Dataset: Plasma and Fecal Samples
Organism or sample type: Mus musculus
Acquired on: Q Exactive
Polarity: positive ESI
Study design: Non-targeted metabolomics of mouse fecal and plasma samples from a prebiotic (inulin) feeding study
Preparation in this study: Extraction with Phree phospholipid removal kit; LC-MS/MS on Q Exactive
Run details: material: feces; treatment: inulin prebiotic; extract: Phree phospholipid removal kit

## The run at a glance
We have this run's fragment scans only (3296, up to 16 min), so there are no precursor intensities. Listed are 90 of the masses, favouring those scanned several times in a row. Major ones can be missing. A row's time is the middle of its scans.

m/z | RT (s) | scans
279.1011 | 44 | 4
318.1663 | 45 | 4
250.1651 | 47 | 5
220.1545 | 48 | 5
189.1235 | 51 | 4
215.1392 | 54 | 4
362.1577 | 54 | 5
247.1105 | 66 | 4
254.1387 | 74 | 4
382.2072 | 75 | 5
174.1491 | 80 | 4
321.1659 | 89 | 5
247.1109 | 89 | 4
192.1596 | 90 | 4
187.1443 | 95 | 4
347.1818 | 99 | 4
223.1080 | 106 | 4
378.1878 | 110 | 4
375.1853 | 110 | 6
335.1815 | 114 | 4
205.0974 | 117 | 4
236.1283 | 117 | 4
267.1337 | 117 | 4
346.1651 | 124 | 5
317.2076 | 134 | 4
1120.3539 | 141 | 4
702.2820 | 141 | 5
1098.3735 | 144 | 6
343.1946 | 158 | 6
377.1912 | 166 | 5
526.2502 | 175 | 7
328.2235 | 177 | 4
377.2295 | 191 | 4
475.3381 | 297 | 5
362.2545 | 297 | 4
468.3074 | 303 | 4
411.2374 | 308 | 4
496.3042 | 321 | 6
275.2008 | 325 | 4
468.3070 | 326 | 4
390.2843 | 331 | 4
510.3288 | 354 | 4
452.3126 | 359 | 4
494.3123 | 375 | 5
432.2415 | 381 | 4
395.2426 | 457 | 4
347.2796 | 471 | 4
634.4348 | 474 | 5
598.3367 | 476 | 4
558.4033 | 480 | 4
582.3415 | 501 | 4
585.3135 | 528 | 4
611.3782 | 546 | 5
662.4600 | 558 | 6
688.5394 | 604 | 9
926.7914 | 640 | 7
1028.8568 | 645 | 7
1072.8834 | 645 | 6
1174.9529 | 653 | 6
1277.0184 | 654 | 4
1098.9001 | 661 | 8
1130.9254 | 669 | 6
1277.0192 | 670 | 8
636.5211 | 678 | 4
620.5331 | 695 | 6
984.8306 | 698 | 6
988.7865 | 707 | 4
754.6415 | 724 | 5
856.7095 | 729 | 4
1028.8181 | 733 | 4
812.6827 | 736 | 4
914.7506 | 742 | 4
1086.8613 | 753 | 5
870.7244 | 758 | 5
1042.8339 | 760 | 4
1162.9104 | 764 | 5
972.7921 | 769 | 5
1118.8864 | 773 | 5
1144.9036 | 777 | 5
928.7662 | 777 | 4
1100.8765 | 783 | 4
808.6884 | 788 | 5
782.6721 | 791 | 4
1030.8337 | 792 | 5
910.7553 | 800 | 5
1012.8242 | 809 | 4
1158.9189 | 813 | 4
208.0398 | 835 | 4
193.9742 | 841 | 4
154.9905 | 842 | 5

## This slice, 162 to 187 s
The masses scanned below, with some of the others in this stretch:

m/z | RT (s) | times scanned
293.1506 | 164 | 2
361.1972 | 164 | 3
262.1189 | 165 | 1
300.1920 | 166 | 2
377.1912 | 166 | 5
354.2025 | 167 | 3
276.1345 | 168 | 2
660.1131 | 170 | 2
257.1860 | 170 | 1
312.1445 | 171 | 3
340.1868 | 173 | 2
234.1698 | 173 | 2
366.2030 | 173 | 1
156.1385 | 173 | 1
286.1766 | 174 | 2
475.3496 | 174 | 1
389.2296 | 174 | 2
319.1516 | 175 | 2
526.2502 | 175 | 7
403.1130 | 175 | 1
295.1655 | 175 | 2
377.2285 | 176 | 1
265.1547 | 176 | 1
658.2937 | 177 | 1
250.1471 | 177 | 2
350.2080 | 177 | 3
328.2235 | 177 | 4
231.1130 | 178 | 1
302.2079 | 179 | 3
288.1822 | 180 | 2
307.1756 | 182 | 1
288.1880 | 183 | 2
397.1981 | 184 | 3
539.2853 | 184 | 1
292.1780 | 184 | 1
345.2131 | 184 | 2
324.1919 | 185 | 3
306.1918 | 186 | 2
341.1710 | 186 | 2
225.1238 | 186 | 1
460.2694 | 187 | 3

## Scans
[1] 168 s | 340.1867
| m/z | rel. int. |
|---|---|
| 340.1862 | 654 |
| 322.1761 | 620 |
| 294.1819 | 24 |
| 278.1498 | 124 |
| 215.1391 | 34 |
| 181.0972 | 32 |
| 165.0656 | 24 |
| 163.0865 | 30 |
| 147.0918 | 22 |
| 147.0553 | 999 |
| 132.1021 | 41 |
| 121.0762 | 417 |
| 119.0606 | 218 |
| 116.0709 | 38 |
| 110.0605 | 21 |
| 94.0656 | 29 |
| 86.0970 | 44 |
Likely formula C16H25N3O5 ([M+H]+, ion C16H26N3O5+). Estimated probability 0.87.
Assigned peaks: m/z 86.0970 C5H12N+; m/z 119.0606 C7H7N2+; m/z 121.0762 C7H9N2+; m/z 132.1021 C6H14NO2+; m/z 147.0553 C8H7N2O+; m/z 278.1498 C14H20N3O3+; m/z 322.1761 C16H24N3O4+; m/z 340.1862 C16H26N3O5+ precursor

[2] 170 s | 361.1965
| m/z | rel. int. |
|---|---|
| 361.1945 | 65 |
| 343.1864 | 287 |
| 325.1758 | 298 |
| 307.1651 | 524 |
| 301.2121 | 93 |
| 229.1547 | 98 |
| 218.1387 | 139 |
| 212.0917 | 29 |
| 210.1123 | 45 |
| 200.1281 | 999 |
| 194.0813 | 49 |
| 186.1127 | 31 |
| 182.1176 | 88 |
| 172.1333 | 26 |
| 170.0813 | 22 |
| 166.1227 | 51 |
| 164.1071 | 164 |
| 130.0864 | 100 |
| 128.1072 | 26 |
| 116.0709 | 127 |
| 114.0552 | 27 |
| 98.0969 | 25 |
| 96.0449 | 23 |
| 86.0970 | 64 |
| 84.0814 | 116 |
Likely formula C16H28N2O7 ([M+H]+, ion C16H29N2O7+). Estimated probability 0.78.
Assigned peaks: m/z 84.0814 C5H10N+; m/z 86.0970 C5H12N+; m/z 116.0709 C5H10NO2+; m/z 130.0864 C6H12NO2+; m/z 164.1071 C10H14NO+; m/z 166.1227 C10H16NO+; m/z 182.1176 C10H16NO2+; m/z 194.0813 C10H12NO3+; m/z 200.1281 C10H18NO3+; m/z 210.1123 C11H16NO3+; m/z 218.1387 C10H20NO4+; m/z 229.1547 C11H21N2O3+; m/z 307.1651 C16H23N2O4+; m/z 325.1758 C16H25N2O5+; m/z 343.1864 C16H27N2O6+; m/z 361.1945 C16H29N2O7+ precursor

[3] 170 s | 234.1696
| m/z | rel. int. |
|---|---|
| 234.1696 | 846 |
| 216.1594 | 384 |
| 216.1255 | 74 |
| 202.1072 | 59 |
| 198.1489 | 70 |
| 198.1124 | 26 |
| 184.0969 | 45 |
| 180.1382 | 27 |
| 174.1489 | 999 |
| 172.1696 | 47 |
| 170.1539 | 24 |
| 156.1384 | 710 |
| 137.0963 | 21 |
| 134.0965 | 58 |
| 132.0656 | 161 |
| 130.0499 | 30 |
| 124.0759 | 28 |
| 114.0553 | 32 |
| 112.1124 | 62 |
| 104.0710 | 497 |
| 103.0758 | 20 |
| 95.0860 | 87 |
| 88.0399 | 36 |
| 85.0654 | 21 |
Likely formula C11H23NO4 ([M+H]+, ion C11H24NO4+). Estimated probability 0.85.
Assigned peaks: m/z 95.0860 C7H11+; m/z 104.0710 C4H10NO2+; m/z 112.1124 C7H14N+; m/z 132.0656 C5H10NO3+; m/z 134.0965 C9H12N+; m/z 156.1384 C9H18NO+; m/z 172.1696 C10H22NO+; m/z 174.1489 C9H20NO2+; m/z 198.1489 C11H20NO2+; m/z 216.1594 C11H22NO3+; m/z 234.1696 C11H24NO4+ precursor

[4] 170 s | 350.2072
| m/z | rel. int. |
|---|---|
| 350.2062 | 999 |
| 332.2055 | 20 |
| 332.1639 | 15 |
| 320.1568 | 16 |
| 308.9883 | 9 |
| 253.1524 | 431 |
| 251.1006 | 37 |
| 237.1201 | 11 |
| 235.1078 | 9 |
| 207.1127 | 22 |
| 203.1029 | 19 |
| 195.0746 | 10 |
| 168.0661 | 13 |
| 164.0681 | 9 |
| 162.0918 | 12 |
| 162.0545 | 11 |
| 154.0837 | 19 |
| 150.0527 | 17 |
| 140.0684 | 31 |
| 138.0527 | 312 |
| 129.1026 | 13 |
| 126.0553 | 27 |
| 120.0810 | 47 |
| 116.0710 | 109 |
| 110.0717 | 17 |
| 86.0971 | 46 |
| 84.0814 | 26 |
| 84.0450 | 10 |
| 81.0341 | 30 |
Likely formula C16H29N3O4 ([M+Na]+, ion C16H29N3NaO4+). Estimated probability 0.97.
Assigned peaks: m/z 81.0341 C5H5O+; m/z 84.0814 C5H10N+; m/z 86.0971 C5H12N+; m/z 110.0717 C5H8N3+; m/z 116.0710 C5H10NO2+; m/z 120.0810 C8H10N+; m/z 126.0553 C6H8NO2+; m/z 138.0527 C5H9NNaO2+; m/z 140.0684 C5H11NNaO2+; m/z 154.0837 C6H13NNaO2+; m/z 203.1029 C8H15N2O4+; m/z 207.1127 C11H15N2O2+; m/z 251.1006 C10H16N2NaO4+; m/z 253.1524 C11H22N2NaO3+; m/z 350.2062 C16H29N3NaO4+ precursor
Ranked candidates for C16H29N3O4 [M+Na]+: Ile-Val-Pro, CCC(C)C(N)C(=O)NC(C(=O)N1CCCC1C(=O)O)C(C)C, p=0.08; Leu-Val-Pro, CC(C)CC(N)C(=O)NC(C(=O)N1CCCC1C(=O)O)C(C)C, p=0.03; none of these, p=0.89

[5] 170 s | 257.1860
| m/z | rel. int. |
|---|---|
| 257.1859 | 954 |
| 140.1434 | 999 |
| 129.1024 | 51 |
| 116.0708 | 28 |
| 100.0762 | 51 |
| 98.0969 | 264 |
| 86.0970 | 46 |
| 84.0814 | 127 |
Likely formula C13H24N2O3 ([M+H]+, ion C13H25N2O3+). Estimated probability 0.96.
Assigned peaks: m/z 84.0814 C5H10N+; m/z 86.0970 C5H12N+; m/z 98.0969 C6H12N+; m/z 100.0762 C5H10NO+; m/z 129.1024 C6H13N2O+; m/z 140.1434 C9H18N+; m/z 257.1859 C13H25N2O3+ precursor

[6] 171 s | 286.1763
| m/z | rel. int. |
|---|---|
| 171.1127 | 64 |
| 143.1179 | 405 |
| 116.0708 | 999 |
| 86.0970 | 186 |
Likely formula C13H23N3O4 ([M+H]+, ion C13H24N3O4+). Estimated probability 0.98.
Assigned peaks: m/z 86.0970 C5H12N+; m/z 116.0708 C5H10NO2+; m/z 143.1179 C7H15N2O+; m/z 171.1127 C8H15N2O2+
Ranked candidates for C13H23N3O4 [M+H]+: Gly-Leu-Pro, CC(C)CC(NC(=O)CN)C(=O)N1CCCC1C(=O)O, p=0.14; Ala-Val-Pro, CC(N)C(=O)NC(C(=O)N1CCCC1C(=O)O)C(C)C, p=0.09; Gly-Ile-Pro, CCC(C)C(NC(=O)CN)C(=O)N1CCCC1C(=O)O, p=0.06; CC(C)CC(N)C(=O)NCC(=O)N1CCCC1C(=O)O, p=0.06; Val-Ala-Pro, CC(NC(=O)C(N)C(C)C)C(=O)N1CCCC1C(=O)O, p=0.03; none of these, p=0.62

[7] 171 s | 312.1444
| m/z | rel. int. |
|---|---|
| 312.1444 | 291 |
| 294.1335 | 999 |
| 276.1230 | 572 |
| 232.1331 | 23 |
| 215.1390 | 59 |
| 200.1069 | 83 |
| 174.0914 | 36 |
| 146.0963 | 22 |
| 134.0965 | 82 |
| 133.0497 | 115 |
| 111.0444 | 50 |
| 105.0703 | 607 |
Likely formula C15H21NO6 ([M+H]+, ion C15H22NO6+). Estimated probability 0.86.
Assigned peaks: m/z 105.0703 C8H9+; m/z 111.0444 C6H7O2+; m/z 133.0497 C5H9O4+; m/z 134.0965 C9H12N+; m/z 200.1069 C13H14NO+; m/z 276.1230 C15H18NO4+; m/z 294.1335 C15H20NO5+; m/z 312.1444 C15H22NO6+ precursor

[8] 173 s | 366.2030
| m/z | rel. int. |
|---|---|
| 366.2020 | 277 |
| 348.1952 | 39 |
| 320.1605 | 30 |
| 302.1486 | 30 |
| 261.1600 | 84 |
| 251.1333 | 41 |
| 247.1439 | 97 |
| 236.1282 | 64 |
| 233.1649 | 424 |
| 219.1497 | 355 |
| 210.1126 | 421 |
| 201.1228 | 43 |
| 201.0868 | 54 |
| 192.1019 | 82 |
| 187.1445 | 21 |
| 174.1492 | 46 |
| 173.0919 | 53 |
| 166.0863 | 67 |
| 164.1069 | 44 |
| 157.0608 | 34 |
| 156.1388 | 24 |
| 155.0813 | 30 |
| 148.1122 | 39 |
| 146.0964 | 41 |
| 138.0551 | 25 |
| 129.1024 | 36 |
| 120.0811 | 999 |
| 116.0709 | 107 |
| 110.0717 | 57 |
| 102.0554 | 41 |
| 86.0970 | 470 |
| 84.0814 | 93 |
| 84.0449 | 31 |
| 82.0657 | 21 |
Tentatively Leu-Phe-Ser, CC(C)CC(N)C(=O)NC(Cc1ccccc1)C(=O)NC(CO)C(=O)O or a related isomer (C18H27N3O5, [M+H]+). Estimated probability 0.51.
Assigned peaks: m/z 84.0814 C5H10N+; m/z 86.0970 C5H12N+; m/z 102.0554 C4H8NO2+; m/z 110.0717 C5H8N3+; m/z 116.0709 C5H10NO2+; m/z 120.0811 C8H10N+; m/z 146.0964 C10H12N+; m/z 164.1069 C10H14NO+; m/z 166.0863 C9H12NO2+; m/z 173.0919 C7H13N2O3+; m/z 174.1492 C9H20NO2+; m/z 192.1019 C11H14NO2+; m/z 201.0868 C8H13N2O4+; m/z 201.1228 C9H17N2O3+; m/z 210.1126 C11H16NO3+; m/z 219.1497 C13H19N2O+; m/z 233.1649 C14H21N2O+; m/z 236.1282 C13H18NO3+; m/z 247.1439 C14H19N2O2+; m/z 261.1600 C15H21N2O2+; m/z 366.2020 C18H28N3O5+ precursor
Ranked candidates for C18H27N3O5 [M+H]+: Leu-Phe-Ser, CC(C)CC(N)C(=O)NC(Cc1ccccc1)C(=O)NC(CO)C(=O)O, p=0.07; Phe-Leu-Ser, CC(C)CC(NC(=O)C(N)Cc1ccccc1)C(=O)NC(CO)C(=O)O, p=0.04; none of these, p=0.89

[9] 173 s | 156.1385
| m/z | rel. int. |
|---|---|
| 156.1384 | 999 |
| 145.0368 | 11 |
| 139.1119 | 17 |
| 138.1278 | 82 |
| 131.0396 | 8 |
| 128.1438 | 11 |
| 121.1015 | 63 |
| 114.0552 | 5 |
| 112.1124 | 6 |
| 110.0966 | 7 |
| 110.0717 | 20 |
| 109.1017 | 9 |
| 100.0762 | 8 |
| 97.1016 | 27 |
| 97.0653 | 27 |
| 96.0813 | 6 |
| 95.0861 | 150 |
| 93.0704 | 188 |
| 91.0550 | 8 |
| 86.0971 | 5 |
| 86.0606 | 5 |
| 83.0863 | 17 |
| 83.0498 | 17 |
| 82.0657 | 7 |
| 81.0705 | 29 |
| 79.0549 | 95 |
The ion is C9H18NO+. Estimated probability 0.99.
Assigned peaks: m/z 79.0549 C6H7+; m/z 81.0705 C6H9+; m/z 83.0498 C5H7O+; m/z 83.0863 C6H11+; m/z 93.0704 C7H9+; m/z 95.0861 C7H11+; m/z 97.0653 C6H9O+; m/z 97.1016 C7H13+; m/z 100.0762 C5H10NO+; m/z 109.1017 C8H13+; m/z 121.1015 C9H13+; m/z 128.1438 C8H18N+; m/z 138.1278 C9H16N+; m/z 139.1119 C9H15O+; m/z 156.1384 C9H18NO+ precursor

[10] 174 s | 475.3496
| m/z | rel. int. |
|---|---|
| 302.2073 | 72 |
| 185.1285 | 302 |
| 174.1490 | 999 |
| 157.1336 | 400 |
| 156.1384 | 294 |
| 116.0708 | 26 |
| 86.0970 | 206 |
Tentative formulas, best first: C23H47N4O6+ 0.49. Low-mass fragments fit 86.0970 C5H12N+.

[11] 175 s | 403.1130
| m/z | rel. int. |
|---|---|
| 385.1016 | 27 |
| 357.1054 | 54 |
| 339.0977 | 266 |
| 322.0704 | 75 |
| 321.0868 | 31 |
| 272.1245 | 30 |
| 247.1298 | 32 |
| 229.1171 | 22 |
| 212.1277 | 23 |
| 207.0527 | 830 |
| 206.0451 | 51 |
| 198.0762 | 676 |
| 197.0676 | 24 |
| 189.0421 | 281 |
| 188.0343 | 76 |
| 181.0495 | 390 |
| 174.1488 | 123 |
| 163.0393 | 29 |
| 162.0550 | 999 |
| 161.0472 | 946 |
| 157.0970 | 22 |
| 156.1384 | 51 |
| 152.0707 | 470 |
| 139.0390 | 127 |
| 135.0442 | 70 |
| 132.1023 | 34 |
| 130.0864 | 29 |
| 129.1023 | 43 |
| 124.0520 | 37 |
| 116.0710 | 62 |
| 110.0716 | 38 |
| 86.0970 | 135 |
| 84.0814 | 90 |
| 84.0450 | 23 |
Ion C19H19N2O8+; neutral C19H18N2O8, RDBE 12; structure open.
Assigned peaks: m/z 84.0814 C5H10N+; m/z 86.0970 C5H12N+; m/z 116.0710 C5H10NO2+; m/z 135.0442 C8H7O2+; m/z 139.0390 C7H7O3+; m/z 152.0707 C8H10NO2+; m/z 161.0472 C9H7NO2+•; m/z 162.0550 C9H8NO2+; m/z 181.0495 C9H9O4+; m/z 188.0343 C10H6NO3+; m/z 189.0421 C10H7NO3+•; m/z 198.0762 C9H12NO4+; m/z 206.0451 C10H8NO4+; m/z 207.0527 C10H9NO4+•; m/z 322.0704 C18H12NO5+; m/z 339.0977 C18H15N2O5+

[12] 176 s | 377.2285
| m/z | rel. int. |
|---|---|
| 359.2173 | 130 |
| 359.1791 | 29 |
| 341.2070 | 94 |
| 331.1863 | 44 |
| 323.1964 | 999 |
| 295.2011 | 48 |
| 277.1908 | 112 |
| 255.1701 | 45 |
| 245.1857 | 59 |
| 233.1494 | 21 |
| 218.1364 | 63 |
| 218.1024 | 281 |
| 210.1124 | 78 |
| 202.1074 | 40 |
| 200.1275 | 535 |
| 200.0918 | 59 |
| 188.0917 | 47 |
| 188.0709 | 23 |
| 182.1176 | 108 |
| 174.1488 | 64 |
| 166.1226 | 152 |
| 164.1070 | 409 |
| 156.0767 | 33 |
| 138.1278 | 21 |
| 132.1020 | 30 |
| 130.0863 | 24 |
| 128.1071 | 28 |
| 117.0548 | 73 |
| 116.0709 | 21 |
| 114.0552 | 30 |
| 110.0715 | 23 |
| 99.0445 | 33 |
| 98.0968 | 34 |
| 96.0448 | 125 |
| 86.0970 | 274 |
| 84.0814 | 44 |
Ion formula probably C17H33N2O7+. Estimated probability 0.73.
Assigned peaks: m/z 84.0814 C5H10N+; m/z 86.0970 C5H12N+; m/z 96.0448 C5H6NO+; m/z 117.0548 C5H9O3+; m/z 164.1070 C10H14NO+; m/z 166.1226 C10H16NO+; m/z 174.1488 C9H20NO2+; m/z 182.1176 C10H16NO2+; m/z 188.0917 C8H14NO4+; m/z 200.0918 C9H14NO4+; m/z 200.1275 C10H18NO3+; m/z 218.1024 C9H16NO5+; m/z 245.1857 C12H25N2O3+; m/z 255.1701 C13H23N2O3+; m/z 277.1908 C16H25N2O2+; m/z 295.2011 C16H27N2O3+; m/z 323.1964 C17H27N2O4+; m/z 331.1863 C15H27N2O6+; m/z 341.2070 C17H29N2O5+; m/z 359.2173 C17H31N2O6+

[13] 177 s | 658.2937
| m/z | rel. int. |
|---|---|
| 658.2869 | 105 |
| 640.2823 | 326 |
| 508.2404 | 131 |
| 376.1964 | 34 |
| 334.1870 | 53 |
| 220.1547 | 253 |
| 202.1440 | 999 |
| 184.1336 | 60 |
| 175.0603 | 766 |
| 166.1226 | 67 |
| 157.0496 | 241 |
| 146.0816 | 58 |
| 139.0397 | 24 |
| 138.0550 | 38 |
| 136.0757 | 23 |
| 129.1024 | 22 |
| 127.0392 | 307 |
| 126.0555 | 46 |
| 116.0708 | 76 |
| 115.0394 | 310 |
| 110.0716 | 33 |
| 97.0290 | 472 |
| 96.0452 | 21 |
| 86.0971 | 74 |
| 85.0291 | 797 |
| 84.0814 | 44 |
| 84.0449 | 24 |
Tentative formulas, best first: C34H42F2N3O8+ 0.79. Top candidate: [M+H]+ of C34H41F2N3O8. Assuming C34H42F2N3O8+: fragments: 640.2823 C34H40F2N3O7+, 334.1870 C15H28NO7+, 220.1547 C10H22NO4+, 202.1440 C10H20NO3+, 184.1336 C10H18NO2+, 175.0603 C7H11O5+, 166.1226 C10H16NO+, 157.0496 C7H9O4+, 146.0816 C6H12NO3+, 127.0392 C6H7O3+, 116.0708 C5H10NO2+, 115.0394 C5H7O3+, 86.0971 C5H12N+, 85.0291 C4H5O2+, 84.0814 C5H10N+. Neutral losses: H2O to 640.2823.

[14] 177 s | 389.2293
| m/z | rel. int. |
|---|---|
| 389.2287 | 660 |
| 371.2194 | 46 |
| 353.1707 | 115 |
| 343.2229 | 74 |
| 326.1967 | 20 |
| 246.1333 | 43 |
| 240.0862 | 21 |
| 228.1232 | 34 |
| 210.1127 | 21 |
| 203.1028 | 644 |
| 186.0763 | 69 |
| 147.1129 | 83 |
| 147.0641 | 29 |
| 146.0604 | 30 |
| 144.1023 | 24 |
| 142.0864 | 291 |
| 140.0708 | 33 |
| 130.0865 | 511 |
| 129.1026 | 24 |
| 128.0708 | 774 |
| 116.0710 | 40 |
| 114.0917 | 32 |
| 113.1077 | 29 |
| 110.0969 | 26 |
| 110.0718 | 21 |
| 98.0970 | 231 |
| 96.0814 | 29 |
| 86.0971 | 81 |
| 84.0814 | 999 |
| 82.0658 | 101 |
Likely formula C18H32N2O7 ([M+H]+, ion C18H33N2O7+). A better scan would help confirm this. Estimated probability 0.86.
Assigned peaks: m/z 82.0658 C5H8N+; m/z 84.0814 C5H10N+; m/z 86.0971 C5H12N+; m/z 98.0970 C6H12N+; m/z 116.0710 C5H10NO2+; m/z 128.0708 C6H10NO2+; m/z 130.0865 C6H12NO2+; m/z 142.0864 C7H12NO2+; m/z 147.1129 C6H15N2O2+; m/z 186.0763 C8H12NO4+; m/z 203.1028 C8H15N2O4+; m/z 246.1333 C11H20NO5+; m/z 343.2229 C17H31N2O5+; m/z 371.2194 C18H31N2O6+; m/z 389.2287 C18H33N2O7+ precursor

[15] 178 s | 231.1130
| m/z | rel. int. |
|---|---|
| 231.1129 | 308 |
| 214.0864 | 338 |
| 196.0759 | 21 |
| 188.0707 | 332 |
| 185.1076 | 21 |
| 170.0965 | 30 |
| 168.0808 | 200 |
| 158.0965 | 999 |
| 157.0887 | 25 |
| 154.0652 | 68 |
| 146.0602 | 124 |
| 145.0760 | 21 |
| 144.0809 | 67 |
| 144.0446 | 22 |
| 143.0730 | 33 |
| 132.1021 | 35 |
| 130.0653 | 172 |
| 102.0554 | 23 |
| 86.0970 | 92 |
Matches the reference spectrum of Tetrahydroharman-3-carboxylic acid. Formula C13H14N2O2, ion [M+H]+, structure CC1NC(C(=O)O)Cc2c1[nH]c1ccccc21. Regioisomers cannot be ruled out by MS2.
Assigned peaks: m/z 102.0554 C4H8NO2+; m/z 130.0653 C9H8N+ indolylmethyl (quinolinium); m/z 144.0809 C10H10N+; m/z 146.0602 C9H8NO+; m/z 154.0652 C11H8N+; m/z 158.0965 C11H12N+; m/z 168.0808 C12H10N+; m/z 170.0965 C12H12N+; m/z 185.1076 C12H13N2+; m/z 188.0707 C11H10NO2+; m/z 196.0759 C13H10NO+; m/z 214.0864 C13H12NO2+; m/z 231.1129 C13H15N2O2+ precursor

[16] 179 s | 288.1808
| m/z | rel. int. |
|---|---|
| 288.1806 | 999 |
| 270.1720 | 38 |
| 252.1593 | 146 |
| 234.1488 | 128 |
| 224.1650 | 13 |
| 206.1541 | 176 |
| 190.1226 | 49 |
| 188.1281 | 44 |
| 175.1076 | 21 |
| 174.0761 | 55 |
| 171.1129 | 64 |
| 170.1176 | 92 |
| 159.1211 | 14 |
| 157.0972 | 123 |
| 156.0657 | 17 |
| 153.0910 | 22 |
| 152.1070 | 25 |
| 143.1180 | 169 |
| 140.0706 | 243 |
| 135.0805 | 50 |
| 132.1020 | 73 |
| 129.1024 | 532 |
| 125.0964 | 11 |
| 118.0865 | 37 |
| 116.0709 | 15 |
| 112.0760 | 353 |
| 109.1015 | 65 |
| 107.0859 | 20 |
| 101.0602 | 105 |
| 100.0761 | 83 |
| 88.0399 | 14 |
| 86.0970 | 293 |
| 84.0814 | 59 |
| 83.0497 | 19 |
Ion formula probably C14H26NO5+. A better scan would help confirm this. Estimated probability 0.88.
Assigned peaks: m/z 84.0814 C5H10N+; m/z 86.0970 C5H12N+; m/z 100.0761 C5H10NO+; m/z 101.0602 C5H9O2+; m/z 109.1015 C8H13+; m/z 112.0760 C6H10NO+; m/z 118.0865 C5H12NO2+; m/z 132.1020 C6H14NO2+; m/z 135.0805 C9H11O+; m/z 140.0706 C7H10NO2+; m/z 152.1070 C9H14NO+; m/z 153.0910 C9H13O2+; m/z 170.1176 C9H16NO2+; m/z 174.0761 C7H12NO4+; m/z 188.1281 C9H18NO3+; m/z 190.1226 C12H16NO+; m/z 206.1541 C13H20NO+; m/z 234.1488 C14H20NO2+; m/z 252.1593 C14H22NO3+; m/z 270.1720 C14H24NO4+; m/z 288.1806 C14H26NO5+ precursor

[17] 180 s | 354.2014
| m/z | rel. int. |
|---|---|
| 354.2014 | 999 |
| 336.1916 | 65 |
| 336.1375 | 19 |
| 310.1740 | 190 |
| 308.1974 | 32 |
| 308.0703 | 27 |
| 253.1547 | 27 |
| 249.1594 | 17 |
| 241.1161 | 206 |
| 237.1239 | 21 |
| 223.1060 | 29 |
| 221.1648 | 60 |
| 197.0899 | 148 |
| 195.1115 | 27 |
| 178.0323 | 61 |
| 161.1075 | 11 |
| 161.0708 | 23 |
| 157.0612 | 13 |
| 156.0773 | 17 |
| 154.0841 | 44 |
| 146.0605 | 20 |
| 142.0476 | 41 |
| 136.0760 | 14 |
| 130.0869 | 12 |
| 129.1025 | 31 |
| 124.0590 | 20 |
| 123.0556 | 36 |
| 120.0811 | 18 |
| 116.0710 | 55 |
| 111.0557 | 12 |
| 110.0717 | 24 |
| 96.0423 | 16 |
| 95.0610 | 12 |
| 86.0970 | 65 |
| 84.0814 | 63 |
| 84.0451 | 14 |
Ion formula probably C15H29N3NaO5+. Estimated probability 0.64.
Assigned peaks: m/z 84.0451 C4H6NO+; m/z 84.0814 C5H10N+; m/z 86.0970 C5H12N+; m/z 95.0610 C5H7N2+; m/z 96.0423 C3H7NNaO+; m/z 110.0717 C5H8N3+; m/z 111.0557 C5H7N2O+; m/z 116.0710 C5H10NO2+; m/z 120.0811 C8H10N+; m/z 123.0556 C6H7N2O+; m/z 129.1025 C6H13N2O+; m/z 130.0869 C6H12NO2+; m/z 136.0760 C8H10NO+; m/z 142.0476 C4H9NNaO3+; m/z 146.0605 C9H8NO+; m/z 154.0841 C6H13NNaO2+; m/z 156.0773 C6H10N3O2+; m/z 157.0612 C6H9N2O3+; m/z 161.0708 C9H9N2O+; m/z 161.1075 C10H13N2+; m/z 195.1115 C8H16N2NaO2+; m/z 197.0899 C7H14N2NaO3+; m/z 221.1648 C13H21N2O+; m/z 223.1060 C9H16N2NaO3+; m/z 237.1239 C12H17N2O3+; m/z 241.1161 C9H18N2NaO4+; m/z 249.1594 C14H21N2O2+; m/z 253.1547 C13H21N2O3+; m/z 310.1740 C13H25N3NaO4+; m/z 336.1916 C15H27N3NaO4+; m/z 354.2014 C15H29N3NaO5+ precursor

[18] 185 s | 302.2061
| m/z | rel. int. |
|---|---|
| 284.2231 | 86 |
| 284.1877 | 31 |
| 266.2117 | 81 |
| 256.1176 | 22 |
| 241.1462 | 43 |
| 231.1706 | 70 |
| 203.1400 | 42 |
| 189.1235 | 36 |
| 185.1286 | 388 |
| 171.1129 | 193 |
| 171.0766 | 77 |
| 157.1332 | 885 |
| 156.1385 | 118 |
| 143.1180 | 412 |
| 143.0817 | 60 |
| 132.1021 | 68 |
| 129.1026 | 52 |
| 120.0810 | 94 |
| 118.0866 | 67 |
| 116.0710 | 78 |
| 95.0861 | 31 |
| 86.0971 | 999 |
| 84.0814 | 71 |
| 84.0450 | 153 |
Likely formula C14H27N3O4 ([M+H]+, ion C14H28N3O4+). Estimated probability 0.94.
Assigned peaks: m/z 84.0450 C4H6NO+; m/z 84.0814 C5H10N+; m/z 86.0971 C5H12N+; m/z 116.0710 C5H10NO2+; m/z 118.0866 C5H12NO2+; m/z 120.0810 C8H10N+; m/z 129.1026 C6H13N2O+; m/z 132.1021 C6H14NO2+; m/z 143.0817 C6H11N2O2+; m/z 143.1180 C7H15N2O+; m/z 156.1385 C9H18NO+; m/z 157.1332 C8H17N2O+; m/z 171.0766 C7H11N2O3+; m/z 171.1129 C8H15N2O2+; m/z 185.1286 C9H17N2O2+; m/z 203.1400 C9H19N2O3+; m/z 231.1706 C11H23N2O3+
Ranked candidates for C14H27N3O4 [M+H]+: Ala-Leu-Val, CC(C)CC(NC(=O)C(C)N)C(=O)NC(C(=O)O)C(C)C, p=0.17; Ala-Ile-Val, CCC(C)C(NC(=O)C(C)N)C(=O)NC(C(=O)O)C(C)C, p=0.09; Ala-Val-Leu, CC(C)CC(NC(=O)C(NC(=O)C(C)N)C(C)C)C(=O)O, p=0.03; none of these, p=0.71

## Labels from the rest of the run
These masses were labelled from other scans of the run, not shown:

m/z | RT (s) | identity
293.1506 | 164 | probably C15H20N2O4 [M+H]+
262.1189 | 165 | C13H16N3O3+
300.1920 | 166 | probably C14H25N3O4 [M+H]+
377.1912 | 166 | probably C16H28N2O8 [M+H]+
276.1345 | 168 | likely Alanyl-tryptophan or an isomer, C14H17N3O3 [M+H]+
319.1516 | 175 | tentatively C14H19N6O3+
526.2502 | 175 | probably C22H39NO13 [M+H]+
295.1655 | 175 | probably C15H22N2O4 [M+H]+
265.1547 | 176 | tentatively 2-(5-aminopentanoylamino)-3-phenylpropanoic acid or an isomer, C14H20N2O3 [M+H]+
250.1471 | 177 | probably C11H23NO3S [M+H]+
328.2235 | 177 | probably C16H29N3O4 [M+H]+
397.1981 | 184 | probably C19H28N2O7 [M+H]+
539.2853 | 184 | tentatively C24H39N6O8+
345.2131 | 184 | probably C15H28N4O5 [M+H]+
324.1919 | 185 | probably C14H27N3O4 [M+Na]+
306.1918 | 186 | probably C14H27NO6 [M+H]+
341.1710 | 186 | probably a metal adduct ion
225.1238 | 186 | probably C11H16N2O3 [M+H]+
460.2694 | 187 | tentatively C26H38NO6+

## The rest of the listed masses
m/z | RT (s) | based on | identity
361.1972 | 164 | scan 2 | probably C16H28N2O7 [M+H]+
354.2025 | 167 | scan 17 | tentatively C15H29N3NaO5+
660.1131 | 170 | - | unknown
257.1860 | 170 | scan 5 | probably C13H24N2O3 [M+H]+
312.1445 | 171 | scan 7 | probably C15H21NO6 [M+H]+
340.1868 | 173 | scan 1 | probably C16H25N3O5 [M+H]+
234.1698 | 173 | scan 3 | probably C11H23NO4 [M+H]+
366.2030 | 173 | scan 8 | tentatively Leu-Phe-Ser or an isomer, C18H27N3O5 [M+H]+
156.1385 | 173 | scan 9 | C9H18NO+
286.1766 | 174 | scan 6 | probably C13H23N3O4 [M+H]+
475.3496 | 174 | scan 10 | unknown
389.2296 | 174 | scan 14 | probably C18H32N2O7 [M+H]+
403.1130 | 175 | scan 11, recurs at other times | C19H19N2O8+ (perhaps background, or a peak's tail)
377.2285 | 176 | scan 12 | tentatively C17H33N2O7+
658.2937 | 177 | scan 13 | unknown
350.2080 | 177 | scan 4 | probably C16H29N3O4 [M+Na]+
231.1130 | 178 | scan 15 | putatively Tetrahydroharman-3-carboxylic acid, C13H14N2O2 [M+H]+
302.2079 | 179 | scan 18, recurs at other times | probably C14H27N3O4 [M+H]+ (perhaps background, or a peak's tail)
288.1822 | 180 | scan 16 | tentatively C14H26NO5+
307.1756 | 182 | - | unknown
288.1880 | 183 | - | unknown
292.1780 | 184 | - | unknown